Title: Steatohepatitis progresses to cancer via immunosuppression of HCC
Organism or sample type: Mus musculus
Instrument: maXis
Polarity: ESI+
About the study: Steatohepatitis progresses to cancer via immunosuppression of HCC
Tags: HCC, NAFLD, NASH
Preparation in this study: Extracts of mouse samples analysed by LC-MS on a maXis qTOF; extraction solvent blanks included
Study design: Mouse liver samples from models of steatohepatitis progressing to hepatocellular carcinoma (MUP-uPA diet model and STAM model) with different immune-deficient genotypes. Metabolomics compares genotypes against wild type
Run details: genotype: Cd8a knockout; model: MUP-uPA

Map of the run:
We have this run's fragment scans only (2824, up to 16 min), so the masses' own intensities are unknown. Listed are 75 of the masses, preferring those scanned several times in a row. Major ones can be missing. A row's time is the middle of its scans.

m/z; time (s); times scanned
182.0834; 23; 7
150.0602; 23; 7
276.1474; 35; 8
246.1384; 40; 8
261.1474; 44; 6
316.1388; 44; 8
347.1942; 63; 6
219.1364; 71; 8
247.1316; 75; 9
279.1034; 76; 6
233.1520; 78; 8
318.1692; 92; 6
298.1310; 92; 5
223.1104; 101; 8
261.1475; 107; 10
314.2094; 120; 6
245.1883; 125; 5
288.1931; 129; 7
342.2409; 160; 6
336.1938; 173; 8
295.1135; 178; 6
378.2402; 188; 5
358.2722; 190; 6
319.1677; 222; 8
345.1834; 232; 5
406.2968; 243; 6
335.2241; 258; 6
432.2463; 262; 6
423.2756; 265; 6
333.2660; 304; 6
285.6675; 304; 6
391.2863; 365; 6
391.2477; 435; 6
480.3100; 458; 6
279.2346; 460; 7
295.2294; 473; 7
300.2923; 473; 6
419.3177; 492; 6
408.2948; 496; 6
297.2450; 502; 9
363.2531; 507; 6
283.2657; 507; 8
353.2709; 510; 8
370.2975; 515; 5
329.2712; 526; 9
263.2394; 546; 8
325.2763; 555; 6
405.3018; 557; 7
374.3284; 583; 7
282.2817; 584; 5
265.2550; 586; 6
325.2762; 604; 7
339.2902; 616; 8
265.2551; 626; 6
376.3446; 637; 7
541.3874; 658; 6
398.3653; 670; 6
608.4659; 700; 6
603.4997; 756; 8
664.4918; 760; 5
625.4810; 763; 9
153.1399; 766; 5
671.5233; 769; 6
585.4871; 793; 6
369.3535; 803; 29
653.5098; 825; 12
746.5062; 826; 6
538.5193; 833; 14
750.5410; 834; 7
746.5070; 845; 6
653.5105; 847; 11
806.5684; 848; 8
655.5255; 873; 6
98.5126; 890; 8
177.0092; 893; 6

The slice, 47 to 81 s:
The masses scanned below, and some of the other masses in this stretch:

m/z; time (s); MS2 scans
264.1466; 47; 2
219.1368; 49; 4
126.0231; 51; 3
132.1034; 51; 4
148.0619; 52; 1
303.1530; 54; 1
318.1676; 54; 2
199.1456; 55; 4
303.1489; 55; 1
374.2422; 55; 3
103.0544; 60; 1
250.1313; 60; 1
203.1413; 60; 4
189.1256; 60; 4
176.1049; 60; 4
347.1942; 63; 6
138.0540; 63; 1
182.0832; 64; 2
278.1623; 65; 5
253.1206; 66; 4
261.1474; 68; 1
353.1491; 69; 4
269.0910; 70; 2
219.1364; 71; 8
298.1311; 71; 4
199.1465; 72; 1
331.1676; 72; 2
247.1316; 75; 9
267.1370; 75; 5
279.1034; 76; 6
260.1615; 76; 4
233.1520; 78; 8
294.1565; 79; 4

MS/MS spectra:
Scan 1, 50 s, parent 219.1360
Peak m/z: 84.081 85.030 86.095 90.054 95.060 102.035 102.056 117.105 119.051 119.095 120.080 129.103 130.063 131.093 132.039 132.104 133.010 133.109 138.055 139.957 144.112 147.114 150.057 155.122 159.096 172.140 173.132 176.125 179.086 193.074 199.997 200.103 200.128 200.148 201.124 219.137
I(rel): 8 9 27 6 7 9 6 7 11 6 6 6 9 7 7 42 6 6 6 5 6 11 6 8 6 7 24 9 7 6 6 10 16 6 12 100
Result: [M+H]+ of C9H18N2O4; a weak lead is Serylleucine, CC(C)CC(NC(=O)C(N)CO)C(=O)O or something close to it.

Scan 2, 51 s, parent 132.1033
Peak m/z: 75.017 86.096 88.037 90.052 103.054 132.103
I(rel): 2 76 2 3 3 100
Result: Ion C6H14NO2+, likely [M+H]+ of C6H13NO2; structure open. (p = 0.89). Class: Carboxylic acids and derivatives. A better scan would help confirm this.
Fragment ions:
132.103 C6H14NO2+ precursor
86.096 C5H12N+ (CH2O2 lost)
Candidates for C6H13NO2 [M+H]+, with the chance of each:
0.27 Isoleucine, CCC(C)C(N)C(=O)O
0.04 Leucine, CC(C)CC(N)C(=O)O
0.69 not listed

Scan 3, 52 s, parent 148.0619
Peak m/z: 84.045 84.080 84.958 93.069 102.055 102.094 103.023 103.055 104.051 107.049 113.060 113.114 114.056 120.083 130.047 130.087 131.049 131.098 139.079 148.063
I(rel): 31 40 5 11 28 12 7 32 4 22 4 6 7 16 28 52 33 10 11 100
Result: Tentative composition C5H10NO4+. A better scan would help confirm this.

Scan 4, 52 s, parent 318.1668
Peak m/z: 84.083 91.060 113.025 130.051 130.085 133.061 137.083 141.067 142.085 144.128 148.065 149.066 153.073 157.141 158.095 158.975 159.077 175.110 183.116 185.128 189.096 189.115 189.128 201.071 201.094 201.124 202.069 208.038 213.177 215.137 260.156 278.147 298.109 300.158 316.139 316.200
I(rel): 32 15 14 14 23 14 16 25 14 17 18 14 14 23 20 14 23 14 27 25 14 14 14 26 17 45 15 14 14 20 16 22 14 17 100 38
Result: Tentative composition C13H24N3O6+. A better scan would help confirm this.

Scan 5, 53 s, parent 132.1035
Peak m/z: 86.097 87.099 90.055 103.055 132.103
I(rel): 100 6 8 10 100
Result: Ion C6H14NO2+, likely [M+H]+ of C6H13NO2; structure open. (p = 0.99). Class: Carboxylic acids and derivatives.
Fragment ions:
132.103 C6H14NO2+ precursor
90.055 C3H8NO2+ (C3H6 lost)
86.097 C5H12N+ (CH2O2 lost)

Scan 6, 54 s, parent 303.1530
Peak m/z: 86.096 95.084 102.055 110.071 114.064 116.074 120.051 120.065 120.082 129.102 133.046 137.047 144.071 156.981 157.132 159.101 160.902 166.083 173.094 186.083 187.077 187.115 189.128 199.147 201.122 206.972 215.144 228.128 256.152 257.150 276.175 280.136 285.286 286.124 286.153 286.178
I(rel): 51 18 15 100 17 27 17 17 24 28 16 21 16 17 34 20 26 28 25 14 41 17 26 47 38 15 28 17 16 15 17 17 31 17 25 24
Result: Neutral losses: CH2O2 to 257.150. Low-mass fragments fit 120.082 C8H10N+, 120.065 C4H10NO3+, 102.055 C4H8NO2+, 86.096 C5H12N+. No confident formula. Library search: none.

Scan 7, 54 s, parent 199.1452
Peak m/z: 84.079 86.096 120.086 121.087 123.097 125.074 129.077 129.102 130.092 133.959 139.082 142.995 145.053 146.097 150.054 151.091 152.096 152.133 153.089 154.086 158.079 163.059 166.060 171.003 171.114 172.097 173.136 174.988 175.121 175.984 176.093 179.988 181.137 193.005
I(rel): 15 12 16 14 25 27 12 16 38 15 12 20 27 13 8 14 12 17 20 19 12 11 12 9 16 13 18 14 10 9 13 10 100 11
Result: Neutral losses: C2H4 to 171.114. Low-mass fragments fit 86.096 C5H12N+. No confident formula. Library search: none.

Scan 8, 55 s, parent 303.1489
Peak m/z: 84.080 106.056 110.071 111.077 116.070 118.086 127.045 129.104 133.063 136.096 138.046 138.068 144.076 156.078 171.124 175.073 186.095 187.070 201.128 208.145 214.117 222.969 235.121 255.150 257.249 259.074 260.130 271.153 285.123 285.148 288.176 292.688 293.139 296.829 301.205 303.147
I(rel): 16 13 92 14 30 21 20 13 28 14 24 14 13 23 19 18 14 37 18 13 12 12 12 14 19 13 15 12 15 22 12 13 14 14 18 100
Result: Low-mass fragments fit 118.086 C5H12NO2+, 84.080 C5H10N+. No confident formula. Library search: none.

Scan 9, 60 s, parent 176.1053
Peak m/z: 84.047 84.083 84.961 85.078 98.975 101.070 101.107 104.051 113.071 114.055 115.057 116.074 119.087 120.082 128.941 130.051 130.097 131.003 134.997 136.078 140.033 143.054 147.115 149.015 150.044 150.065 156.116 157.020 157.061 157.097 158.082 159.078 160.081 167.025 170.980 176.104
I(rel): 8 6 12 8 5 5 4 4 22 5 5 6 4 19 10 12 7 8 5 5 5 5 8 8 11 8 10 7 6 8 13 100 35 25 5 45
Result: Tentative composition C6H14N3O3+. (p = 0.80). Class: Carboxylic acids and derivatives.
Fragment ions:
176.104 C6H14N3O3+ precursor
159.078 C6H11N2O3+ (NH3 lost)
130.097 C5H12N3O+ (CH2O2 lost)
130.051 C5H8NO3+ (CH6N2 lost)
114.055 C5H8NO2+ (CH6N2O lost)
113.071 C5H9N2O+ (CH5NO2 lost)
84.083 C5H10N+ (CH4N2O3 lost)

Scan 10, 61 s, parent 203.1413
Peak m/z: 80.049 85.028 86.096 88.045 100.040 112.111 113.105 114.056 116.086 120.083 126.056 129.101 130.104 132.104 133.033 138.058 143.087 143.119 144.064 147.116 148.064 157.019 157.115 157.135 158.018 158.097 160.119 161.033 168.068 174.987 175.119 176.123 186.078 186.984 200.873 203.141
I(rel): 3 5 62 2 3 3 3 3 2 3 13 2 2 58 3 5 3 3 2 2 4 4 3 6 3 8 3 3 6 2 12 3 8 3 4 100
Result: Ion C9H19N2O3+, likely [M+H]+ of C9H18N2O3; structure open. (p = 0.96). Class: Carboxylic acids and derivatives.
Fragment ions:
203.141 C9H19N2O3+ precursor
157.135 C8H17N2O+ (CH2O2 lost)
143.119 C7H15N2O+ (C2H4O2 lost)
132.104 C6H14NO2+ (C3H5NO lost)
126.056 C6H8NO2+
120.083 C8H10N+
114.056 C5H8NO2+ (C4H11NO lost)
100.040 C4H6NO2+
86.096 C5H12N+
85.028 C4H5O2+
80.049 C5H6N+
Candidates for C9H18N2O3 [M+H]+, with the chance of each:
0.15 Ala-Ile, CCC(C)C(NC(=O)C(C)N)C(=O)O
0.14 Ala-Leu, CC(C)CC(NC(=O)C(C)N)C(=O)O
0.71 not listed

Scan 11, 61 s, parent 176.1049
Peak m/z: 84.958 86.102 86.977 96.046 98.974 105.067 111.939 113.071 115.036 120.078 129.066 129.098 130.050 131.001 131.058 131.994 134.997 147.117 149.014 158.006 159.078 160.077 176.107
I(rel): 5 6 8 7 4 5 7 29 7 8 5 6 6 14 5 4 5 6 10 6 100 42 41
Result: Ion C6H14N3O3+, likely [M+H]+ of C6H13N3O3; structure open. (p = 0.93). Class: Carboxylic acids and derivatives.
Fragment ions:
159.078 C6H11N2O3+ (NH3 lost)
130.050 C5H8NO3+ (CH6N2 lost)
129.066 C5H9N2O2+ (CH5NO lost)
120.078 C3H10N3O2+ (C3H4O lost)
113.071 C5H9N2O+ (CH5NO2 lost)
105.067 C3H9N2O2+ (C3H5NO lost)
96.046 C5H6NO+
Candidates for C6H13N3O3 [M+H]+, with the chance of each:
0.12 Citrulline, NC(=O)NCCCC(N)C(=O)O
0.88 not listed

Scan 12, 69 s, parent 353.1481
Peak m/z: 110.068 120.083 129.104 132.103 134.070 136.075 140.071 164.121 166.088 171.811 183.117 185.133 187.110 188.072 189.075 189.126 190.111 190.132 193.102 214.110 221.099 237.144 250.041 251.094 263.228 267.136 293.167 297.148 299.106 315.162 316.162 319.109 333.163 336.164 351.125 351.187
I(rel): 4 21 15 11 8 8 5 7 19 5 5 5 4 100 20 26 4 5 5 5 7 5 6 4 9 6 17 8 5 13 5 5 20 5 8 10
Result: Ion formula C18H22N2NaO4+; adduct and structure open. This ion alone may not settle the call. (p = 0.94).
Fragment ions:
297.148 C17H22NaO3+ (CN2O lost)
221.099 C16H13O+
214.110 C10H16NO4+
188.072 C11H10NO2+
166.088 C9H12NO2+
140.071 C7H10NO2+
136.075 C6H11NNaO+
132.103 C6H14NO2+
129.104 C6H13N2O+

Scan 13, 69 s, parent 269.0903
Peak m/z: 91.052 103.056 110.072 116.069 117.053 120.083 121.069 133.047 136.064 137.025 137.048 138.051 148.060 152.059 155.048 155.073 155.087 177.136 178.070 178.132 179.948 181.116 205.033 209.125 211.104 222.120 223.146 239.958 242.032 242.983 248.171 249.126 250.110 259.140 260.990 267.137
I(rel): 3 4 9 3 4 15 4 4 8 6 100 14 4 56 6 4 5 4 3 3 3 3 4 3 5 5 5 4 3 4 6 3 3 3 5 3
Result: Ion C10H13N4O5+, likely [M+H]+ of C10H12N4O5; structure open. (p = 0.90).
Fragment ions:
155.048 C6H7N2O3+
137.025 C7H5O3+
110.072 C5H8N3+
103.056 C8H7+
Candidates for C10H12N4O5 [M+H]+, with the chance of each:
0.10 Allopurinol riboside, OCC1OC(n2ncc3c(O)ncnc32)C(O)C1O
0.08 Inosine, O=c1nc[nH]c2c1ncn2C1OC(CO)C(O)C1O
0.82 not listed

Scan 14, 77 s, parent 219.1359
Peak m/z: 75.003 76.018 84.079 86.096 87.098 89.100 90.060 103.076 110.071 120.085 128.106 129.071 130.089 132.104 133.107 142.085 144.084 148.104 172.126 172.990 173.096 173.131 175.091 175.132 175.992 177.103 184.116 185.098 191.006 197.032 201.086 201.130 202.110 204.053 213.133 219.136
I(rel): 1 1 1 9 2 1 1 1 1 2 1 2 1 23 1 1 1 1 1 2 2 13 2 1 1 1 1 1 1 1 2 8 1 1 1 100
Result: Ion C9H19N2O4+, likely [M+H]+ of C9H18N2O4; structure open. (p = 0.98). Class: Carboxylic acids and derivatives.
Fragment ions:
219.136 C9H19N2O4+ precursor
202.110 C9H16NO4+ (NH3 lost)
173.131 C8H17N2O2+ (CH2O2 lost)
132.104 C6H14NO2+ (C3H5NO2 lost)
103.076 C5H11O2+
86.096 C5H12N+
Candidates for C9H18N2O4 [M+H]+, with the chance of each:
0.43 Serylleucine, CC(C)CC(NC(=O)C(N)CO)C(=O)O
0.04 Ser-Ile, CCC(C)C(NC(=O)C(N)CO)C(=O)O
0.04 CC(C)CC(NC(=O)C(O)CN)C(=O)O
0.49 not listed

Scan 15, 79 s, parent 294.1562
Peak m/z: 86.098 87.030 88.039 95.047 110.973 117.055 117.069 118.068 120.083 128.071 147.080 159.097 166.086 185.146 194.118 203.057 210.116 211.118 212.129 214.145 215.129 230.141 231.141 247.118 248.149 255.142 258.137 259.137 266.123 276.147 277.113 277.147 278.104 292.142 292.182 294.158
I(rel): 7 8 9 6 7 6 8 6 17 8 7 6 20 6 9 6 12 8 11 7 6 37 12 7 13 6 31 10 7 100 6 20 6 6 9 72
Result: Ion C12H24NO7+, likely [M+H]+ of C12H23NO7; structure open. (p = 0.78).
Fragment ions:
294.158 C12H24NO7+ precursor
276.147 C12H22NO6+ (H2O lost)
266.123 C10H20NO7+ (C2H4 lost)
258.137 C12H20NO5+ (2 H2O lost)
248.149 C11H22NO5+ (CH2O2 lost)
247.118 C11H19O6+ (CH5NO lost)
230.141 C11H20NO4+ (CH2O2 + H2O lost)
215.129 C11H19O4+ (CH5NO3 lost)
214.145 C11H20NO3+ (CH4O4 lost)
212.129 C11H18NO3+
211.118 C8H19O6+ (C4H5NO lost)
194.118 C11H16NO2+
166.086 C9H12NO2+
147.080 C10H11O+
128.071 C6H10NO2+
120.083 C8H10N+
117.055 C5H9O3+
88.039 C3H6NO2+
86.098 C5H12N+

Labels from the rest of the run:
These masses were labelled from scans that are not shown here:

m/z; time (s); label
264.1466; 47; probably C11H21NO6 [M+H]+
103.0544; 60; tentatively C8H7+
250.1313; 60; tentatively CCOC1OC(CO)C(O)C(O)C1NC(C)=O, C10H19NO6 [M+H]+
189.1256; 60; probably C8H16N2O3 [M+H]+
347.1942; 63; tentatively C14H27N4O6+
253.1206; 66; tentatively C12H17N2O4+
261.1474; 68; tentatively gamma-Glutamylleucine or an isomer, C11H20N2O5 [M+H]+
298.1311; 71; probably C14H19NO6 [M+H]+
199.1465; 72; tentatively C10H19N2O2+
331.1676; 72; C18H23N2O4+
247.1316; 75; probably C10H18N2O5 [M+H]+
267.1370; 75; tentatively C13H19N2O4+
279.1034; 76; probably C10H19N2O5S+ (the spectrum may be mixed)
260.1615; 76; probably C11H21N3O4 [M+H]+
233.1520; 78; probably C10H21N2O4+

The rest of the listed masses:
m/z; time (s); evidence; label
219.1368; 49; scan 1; tentatively Serylleucine or an isomer, C9H18N2O4 [M+H]+
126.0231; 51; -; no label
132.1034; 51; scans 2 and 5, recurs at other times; probably C6H13NO2 [M+H]+ (perhaps background, or a peak's tail)
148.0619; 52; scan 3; tentatively C5H10NO4+
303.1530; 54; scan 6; no label
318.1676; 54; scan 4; tentatively C13H24N3O6+
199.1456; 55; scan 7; no label
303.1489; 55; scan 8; no label
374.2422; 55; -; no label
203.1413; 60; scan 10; probably C9H18N2O3 [M+H]+
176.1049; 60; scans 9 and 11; probably C6H13N3O3 [M+H]+
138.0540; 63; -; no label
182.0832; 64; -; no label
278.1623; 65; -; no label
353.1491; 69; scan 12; probably C18H22N2NaO4+
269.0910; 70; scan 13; probably C10H12N4O5 [M+H]+
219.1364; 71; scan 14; probably C9H18N2O4 [M+H]+
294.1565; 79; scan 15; probably C12H23NO7 [M+H]+